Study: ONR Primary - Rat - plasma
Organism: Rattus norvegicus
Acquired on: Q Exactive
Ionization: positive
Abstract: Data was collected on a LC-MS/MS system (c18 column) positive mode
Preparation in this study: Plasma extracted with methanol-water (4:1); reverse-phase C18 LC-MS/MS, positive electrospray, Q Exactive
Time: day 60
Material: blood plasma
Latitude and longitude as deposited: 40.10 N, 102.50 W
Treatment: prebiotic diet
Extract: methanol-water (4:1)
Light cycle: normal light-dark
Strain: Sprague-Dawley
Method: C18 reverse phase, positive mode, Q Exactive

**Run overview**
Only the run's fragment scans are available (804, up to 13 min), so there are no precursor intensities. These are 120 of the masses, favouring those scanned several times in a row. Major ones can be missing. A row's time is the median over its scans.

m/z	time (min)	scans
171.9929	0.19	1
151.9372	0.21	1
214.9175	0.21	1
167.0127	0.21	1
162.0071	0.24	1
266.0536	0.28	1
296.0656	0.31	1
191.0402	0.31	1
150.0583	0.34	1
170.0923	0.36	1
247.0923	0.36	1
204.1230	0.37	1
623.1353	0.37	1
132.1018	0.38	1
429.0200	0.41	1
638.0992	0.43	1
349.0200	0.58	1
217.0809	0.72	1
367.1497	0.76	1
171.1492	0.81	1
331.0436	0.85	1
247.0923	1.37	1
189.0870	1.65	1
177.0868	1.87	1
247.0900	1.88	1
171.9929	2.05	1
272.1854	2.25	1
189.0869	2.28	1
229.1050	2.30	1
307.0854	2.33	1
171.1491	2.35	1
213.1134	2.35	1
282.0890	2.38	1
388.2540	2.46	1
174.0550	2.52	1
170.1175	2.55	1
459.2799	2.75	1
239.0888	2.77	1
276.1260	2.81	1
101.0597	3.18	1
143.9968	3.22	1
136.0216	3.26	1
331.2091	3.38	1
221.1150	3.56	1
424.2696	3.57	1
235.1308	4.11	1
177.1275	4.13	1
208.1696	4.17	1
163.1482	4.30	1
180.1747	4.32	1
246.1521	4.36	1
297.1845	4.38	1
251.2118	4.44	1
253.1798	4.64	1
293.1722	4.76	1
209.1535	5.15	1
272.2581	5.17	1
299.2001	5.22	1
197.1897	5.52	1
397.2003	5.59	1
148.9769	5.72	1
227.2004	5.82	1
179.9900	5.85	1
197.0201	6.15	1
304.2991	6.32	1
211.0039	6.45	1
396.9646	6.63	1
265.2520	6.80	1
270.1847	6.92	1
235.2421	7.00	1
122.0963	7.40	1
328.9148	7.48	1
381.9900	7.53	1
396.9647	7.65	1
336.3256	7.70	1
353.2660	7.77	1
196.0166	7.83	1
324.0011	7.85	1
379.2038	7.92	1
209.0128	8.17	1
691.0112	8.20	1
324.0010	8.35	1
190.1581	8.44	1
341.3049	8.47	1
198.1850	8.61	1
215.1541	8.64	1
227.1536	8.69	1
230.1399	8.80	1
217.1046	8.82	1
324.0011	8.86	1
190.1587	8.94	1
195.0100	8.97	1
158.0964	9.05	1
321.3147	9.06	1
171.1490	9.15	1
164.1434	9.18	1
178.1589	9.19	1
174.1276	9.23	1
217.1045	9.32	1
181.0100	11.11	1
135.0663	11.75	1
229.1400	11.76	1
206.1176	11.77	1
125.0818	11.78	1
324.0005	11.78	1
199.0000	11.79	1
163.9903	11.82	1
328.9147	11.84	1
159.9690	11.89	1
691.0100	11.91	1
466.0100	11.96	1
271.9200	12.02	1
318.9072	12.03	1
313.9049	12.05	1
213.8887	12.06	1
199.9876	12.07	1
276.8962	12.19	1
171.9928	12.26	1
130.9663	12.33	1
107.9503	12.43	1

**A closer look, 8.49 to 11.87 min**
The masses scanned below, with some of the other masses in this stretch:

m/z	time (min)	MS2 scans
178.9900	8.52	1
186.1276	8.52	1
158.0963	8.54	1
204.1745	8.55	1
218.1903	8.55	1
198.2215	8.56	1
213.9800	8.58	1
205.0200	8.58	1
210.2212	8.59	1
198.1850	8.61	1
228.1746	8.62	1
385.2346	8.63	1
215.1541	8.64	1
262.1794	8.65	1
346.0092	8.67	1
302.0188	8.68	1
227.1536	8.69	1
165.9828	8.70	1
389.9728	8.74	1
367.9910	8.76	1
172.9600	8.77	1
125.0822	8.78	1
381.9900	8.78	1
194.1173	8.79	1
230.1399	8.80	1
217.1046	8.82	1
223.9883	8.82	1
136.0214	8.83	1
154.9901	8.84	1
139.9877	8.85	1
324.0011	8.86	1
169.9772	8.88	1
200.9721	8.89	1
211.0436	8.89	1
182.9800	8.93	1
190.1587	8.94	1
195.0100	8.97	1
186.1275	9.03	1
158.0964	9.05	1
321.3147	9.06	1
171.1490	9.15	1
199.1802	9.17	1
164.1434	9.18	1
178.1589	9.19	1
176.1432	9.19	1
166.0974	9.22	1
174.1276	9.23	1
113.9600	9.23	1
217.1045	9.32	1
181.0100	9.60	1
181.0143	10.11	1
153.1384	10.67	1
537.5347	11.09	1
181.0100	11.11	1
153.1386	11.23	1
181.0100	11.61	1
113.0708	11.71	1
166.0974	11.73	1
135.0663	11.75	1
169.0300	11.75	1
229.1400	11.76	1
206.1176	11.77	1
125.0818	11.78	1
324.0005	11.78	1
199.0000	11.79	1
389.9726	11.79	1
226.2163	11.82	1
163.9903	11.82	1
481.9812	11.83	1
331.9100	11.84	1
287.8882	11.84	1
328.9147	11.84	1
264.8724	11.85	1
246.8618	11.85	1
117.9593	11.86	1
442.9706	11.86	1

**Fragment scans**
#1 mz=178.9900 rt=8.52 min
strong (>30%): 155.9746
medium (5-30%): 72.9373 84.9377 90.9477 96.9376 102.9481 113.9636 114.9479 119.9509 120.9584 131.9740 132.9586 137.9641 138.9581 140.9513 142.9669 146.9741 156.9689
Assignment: Likely inorganic or metal-containing ion.

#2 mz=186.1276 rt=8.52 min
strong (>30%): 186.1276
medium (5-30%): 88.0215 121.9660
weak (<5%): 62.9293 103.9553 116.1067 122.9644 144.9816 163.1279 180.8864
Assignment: Likely inorganic or metal-containing ion.

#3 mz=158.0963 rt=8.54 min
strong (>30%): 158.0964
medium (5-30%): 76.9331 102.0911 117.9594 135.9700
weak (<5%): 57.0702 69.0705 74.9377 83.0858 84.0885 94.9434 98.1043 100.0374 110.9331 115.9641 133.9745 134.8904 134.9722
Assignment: Likely inorganic or metal-containing ion.

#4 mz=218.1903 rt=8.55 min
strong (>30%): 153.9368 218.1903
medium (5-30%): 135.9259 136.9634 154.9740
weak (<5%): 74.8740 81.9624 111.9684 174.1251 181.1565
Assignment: Likely inorganic or metal-containing ion.

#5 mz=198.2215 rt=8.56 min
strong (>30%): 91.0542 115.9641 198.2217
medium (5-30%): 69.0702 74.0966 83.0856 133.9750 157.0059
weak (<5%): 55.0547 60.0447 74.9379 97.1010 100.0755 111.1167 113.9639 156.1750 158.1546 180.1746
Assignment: Best ion formula, uncertain: C13H28N+.

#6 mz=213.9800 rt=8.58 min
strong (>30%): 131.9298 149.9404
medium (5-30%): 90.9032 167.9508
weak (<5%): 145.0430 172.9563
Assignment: Likely inorganic or metal-containing ion.

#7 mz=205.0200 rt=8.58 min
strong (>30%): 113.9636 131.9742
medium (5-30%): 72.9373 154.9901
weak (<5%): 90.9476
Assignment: Likely inorganic or metal-containing ion.

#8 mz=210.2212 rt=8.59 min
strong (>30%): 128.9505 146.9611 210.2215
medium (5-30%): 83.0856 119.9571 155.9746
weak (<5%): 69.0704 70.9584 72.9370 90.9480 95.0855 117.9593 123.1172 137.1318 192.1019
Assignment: Best ion formula, uncertain: C14H28N+. This spectrum alone may not be enough to confirm it.

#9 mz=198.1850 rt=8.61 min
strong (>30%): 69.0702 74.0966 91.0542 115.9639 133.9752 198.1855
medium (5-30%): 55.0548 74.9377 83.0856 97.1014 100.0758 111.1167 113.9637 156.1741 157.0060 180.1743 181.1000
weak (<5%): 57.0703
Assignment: C12H24NO+; most likely C12H23NO as [M+H]+. No structure assigned.
Possible structures for C12H23NO [M+H]+ (probability):
Azacyclotridecan-2-one, O=C1CCCCCCCCCCCN1: 27%
2-cyclohexyl-N,N-diethylacetamide, CCN(CC)C(=O)CC1CCCCC1: 5%
other: 68%
Peak assignments:
198.1855 C12H24NO+ (precursor)
180.1743 C12H22N+ (H2O lost)
156.1741 C10H22N+ (C2H2O lost)
111.1167 C8H15+ (C4H9NO lost)
100.0758 C5H10NO+ (C7H14 lost)
97.1014 C7H13+
91.0542 C7H7+
83.0856 C6H11+
74.0966 C4H12N+
69.0702 C5H9+
57.0703 C4H9+
55.0548 C4H7+

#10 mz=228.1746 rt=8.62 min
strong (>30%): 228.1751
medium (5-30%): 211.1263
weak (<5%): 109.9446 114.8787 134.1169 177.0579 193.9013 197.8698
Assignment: Best ion formula, uncertain: C16H22N+. This scan alone may not settle the call.

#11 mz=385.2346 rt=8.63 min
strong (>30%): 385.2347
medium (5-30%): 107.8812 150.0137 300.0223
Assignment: Best ion formula, uncertain: C22H34NaO4+.

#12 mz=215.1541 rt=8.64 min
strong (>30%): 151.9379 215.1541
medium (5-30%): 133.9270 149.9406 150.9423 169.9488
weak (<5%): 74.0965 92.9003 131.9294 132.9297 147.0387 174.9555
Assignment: Likely inorganic or metal-containing ion.

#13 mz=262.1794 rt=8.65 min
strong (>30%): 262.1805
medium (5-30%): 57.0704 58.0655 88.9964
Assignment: Best ion formula, uncertain: C16H24NO2+.
Peak assignments:
262.1805 C16H24NO2+ (precursor)
58.0655 C3H8N+
57.0704 C4H9+

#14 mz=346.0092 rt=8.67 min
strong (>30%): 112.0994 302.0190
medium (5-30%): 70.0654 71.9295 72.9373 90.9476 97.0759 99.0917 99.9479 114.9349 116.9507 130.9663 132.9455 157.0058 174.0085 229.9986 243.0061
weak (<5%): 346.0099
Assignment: Reads as iron adduct ion (FeC10H14N2O8+).

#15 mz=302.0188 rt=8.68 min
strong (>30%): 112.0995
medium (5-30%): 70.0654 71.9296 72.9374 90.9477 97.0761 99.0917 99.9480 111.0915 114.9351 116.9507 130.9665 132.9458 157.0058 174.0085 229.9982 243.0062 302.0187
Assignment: Small ions: 99.0917 C5H11N2+, 97.0761 C5H9N2+, 70.0654 C4H8N+. Possible markers: 70.0654 (proline immonium).

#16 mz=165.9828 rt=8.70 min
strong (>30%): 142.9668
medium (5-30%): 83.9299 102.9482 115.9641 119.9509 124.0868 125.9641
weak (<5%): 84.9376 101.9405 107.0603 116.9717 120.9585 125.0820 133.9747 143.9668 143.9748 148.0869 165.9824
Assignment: Likely inorganic or metal-containing ion. This scan alone may not settle the call.

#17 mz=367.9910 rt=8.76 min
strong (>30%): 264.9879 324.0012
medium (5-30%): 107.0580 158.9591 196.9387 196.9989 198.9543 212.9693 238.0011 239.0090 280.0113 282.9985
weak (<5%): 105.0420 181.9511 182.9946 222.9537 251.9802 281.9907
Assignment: Reads as iron adduct ion (FeC9H14NO11+).

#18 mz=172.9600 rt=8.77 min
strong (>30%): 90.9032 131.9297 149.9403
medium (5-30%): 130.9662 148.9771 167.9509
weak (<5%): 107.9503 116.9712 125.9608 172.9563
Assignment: Likely inorganic or metal-containing ion.

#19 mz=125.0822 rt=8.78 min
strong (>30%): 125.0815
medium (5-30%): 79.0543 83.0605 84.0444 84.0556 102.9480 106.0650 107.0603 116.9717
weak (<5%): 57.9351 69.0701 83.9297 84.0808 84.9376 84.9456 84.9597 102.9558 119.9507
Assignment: Best ion formula, uncertain: C5H9N4+. This scan alone may not settle the call.

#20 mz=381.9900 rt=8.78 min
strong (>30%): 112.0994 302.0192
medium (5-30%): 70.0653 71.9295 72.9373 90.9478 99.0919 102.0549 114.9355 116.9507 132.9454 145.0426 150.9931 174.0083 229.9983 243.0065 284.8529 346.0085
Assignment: Small ions: 102.0549 C4H8NO2+, 99.0919 C5H11N2+, 70.0653 C4H8N+. Possible markers: 70.0653 (proline immonium).

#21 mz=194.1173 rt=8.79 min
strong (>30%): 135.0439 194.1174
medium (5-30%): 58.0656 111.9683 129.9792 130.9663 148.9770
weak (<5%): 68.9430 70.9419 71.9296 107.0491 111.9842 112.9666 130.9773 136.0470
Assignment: Tentatively (4-carboxyphenyl)methyl-trimethylazanium, C[N+](C)(C)Cc1ccc(C(=O)O)cc1 (C11H16NO2, [M]+).
Possible structures for C11H16NO2 [M]+ (probability):
(4-carboxyphenyl)methyl-trimethylazanium, C[N+](C)(C)Cc1ccc(C(=O)O)cc1: 52%
other: 48%
Peak assignments:
194.1174 C11H16NO2+ (precursor)
135.0439 C8H7O2+ (C3H9N lost)
107.0491 C7H7O+ (C4H9NO lost)
58.0656 C3H8N+

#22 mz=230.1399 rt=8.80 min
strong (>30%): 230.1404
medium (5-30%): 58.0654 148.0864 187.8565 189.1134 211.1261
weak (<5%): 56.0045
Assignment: Best ion formula, uncertain: C12H16N5+. This spectrum alone may not be enough to confirm it.

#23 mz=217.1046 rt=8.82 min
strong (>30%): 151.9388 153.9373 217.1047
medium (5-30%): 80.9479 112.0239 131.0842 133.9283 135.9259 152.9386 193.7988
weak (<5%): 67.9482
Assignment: Likely inorganic or metal-containing ion.

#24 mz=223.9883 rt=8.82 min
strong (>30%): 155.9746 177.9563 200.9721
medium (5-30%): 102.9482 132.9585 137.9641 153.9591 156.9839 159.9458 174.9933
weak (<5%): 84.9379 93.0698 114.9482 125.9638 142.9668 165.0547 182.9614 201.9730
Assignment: Likely inorganic or metal-containing ion.

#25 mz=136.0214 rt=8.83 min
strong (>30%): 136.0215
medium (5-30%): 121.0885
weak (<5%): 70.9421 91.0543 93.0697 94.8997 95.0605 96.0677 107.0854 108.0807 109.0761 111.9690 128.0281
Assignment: Unknown.

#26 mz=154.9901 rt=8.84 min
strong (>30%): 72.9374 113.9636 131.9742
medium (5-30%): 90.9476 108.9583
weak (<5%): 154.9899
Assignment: Likely inorganic or metal-containing ion.

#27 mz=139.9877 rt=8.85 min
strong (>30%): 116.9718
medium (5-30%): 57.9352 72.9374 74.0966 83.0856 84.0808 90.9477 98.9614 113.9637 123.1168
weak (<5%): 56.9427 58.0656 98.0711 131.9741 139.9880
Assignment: Likely inorganic or metal-containing ion.

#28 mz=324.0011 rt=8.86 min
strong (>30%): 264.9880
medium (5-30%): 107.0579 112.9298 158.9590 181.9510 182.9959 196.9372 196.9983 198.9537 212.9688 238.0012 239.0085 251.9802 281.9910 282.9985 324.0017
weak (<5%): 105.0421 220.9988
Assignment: Neutral losses: C2H2O to 281.9910. Candidate ion formulas, none certain: C10H11ClF3KNO3+ 0.11.

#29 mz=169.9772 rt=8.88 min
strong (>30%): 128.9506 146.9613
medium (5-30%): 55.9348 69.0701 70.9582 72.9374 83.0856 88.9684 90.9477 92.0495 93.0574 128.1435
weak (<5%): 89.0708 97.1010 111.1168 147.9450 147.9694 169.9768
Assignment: Likely inorganic or metal-containing ion.

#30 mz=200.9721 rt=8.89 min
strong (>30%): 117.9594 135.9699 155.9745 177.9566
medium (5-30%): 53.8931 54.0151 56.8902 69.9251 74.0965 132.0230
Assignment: Likely inorganic or metal-containing ion.

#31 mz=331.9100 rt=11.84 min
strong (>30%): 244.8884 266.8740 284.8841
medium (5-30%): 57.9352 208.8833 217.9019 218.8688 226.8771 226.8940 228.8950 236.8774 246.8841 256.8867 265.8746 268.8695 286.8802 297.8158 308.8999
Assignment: Likely inorganic or metal-containing ion.

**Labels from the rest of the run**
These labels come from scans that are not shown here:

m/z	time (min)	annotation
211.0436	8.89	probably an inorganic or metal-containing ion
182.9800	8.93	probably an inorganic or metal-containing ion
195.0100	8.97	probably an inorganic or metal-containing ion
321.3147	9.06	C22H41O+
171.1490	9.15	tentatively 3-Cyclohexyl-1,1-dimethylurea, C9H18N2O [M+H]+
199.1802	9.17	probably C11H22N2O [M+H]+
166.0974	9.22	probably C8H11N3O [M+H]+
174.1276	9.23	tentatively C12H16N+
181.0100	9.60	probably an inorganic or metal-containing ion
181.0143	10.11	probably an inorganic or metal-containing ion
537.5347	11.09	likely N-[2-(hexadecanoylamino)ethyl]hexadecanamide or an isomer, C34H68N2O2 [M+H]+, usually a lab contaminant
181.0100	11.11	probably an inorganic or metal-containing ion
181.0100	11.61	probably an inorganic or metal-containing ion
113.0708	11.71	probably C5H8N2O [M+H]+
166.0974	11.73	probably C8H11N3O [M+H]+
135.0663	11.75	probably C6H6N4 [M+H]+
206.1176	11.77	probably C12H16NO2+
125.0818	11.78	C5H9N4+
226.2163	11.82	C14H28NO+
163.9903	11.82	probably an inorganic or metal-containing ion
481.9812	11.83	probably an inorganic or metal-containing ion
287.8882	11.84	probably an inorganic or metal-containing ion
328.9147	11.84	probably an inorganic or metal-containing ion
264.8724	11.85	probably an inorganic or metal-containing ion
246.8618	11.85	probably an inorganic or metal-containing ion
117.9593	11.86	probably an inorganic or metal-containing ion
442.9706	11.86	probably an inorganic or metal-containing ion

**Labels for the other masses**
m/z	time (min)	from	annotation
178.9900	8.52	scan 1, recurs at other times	probably an inorganic or metal-containing ion (perhaps background, or a peak's tail)
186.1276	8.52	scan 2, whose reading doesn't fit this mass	not assigned
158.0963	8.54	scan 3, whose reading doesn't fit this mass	not assigned
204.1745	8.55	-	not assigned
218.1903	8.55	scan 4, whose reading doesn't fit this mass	not assigned
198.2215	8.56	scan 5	tentatively C13H28N+
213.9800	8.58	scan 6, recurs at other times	probably an inorganic or metal-containing ion (perhaps background, or a peak's tail)
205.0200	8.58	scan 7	probably an inorganic or metal-containing ion
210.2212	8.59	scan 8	tentatively C14H28N+
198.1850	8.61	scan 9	probably C12H23NO [M+H]+
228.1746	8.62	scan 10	tentatively C16H22N+
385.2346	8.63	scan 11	tentatively C22H34NaO4+
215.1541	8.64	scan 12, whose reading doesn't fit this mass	not assigned
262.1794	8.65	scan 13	tentatively C16H24NO2+
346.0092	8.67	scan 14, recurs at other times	probably an iron adduct ion (perhaps background, or a peak's tail)
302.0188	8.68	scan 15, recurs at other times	not assigned (perhaps background, or a peak's tail)
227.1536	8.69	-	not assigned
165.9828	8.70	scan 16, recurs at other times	probably an inorganic or metal-containing ion (perhaps background, or a peak's tail)
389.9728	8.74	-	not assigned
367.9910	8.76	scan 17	probably an iron adduct ion
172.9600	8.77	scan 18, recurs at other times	probably an inorganic or metal-containing ion (perhaps background, or a peak's tail)
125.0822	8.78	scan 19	tentatively C5H9N4+
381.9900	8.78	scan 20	not assigned
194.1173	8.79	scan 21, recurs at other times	tentatively (4-carboxyphenyl)methyl-trimethylazanium, C11H16NO2 [M]+, usually a lab contaminant (perhaps background, or a peak's tail)
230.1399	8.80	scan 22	tentatively C12H16N5+
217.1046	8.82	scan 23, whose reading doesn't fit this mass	not assigned
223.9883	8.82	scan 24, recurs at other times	probably an inorganic or metal-containing ion (perhaps background, or a peak's tail)
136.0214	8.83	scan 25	not assigned
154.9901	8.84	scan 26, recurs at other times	probably an inorganic or metal-containing ion (perhaps background, or a peak's tail)
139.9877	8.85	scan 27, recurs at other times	probably an inorganic or metal-containing ion (perhaps background, or a peak's tail)
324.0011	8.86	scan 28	not assigned
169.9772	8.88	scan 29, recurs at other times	probably an inorganic or metal-containing ion (perhaps background, or a peak's tail)
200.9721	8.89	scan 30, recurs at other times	probably an inorganic or metal-containing ion (perhaps background, or a peak's tail)
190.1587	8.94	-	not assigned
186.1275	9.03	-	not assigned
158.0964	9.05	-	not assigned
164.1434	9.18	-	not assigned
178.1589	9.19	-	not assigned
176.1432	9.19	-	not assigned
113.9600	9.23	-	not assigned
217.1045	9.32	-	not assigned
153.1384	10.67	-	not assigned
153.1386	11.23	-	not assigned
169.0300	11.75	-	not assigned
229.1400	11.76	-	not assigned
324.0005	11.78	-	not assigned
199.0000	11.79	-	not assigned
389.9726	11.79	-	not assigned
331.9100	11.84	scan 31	probably an inorganic or metal-containing ion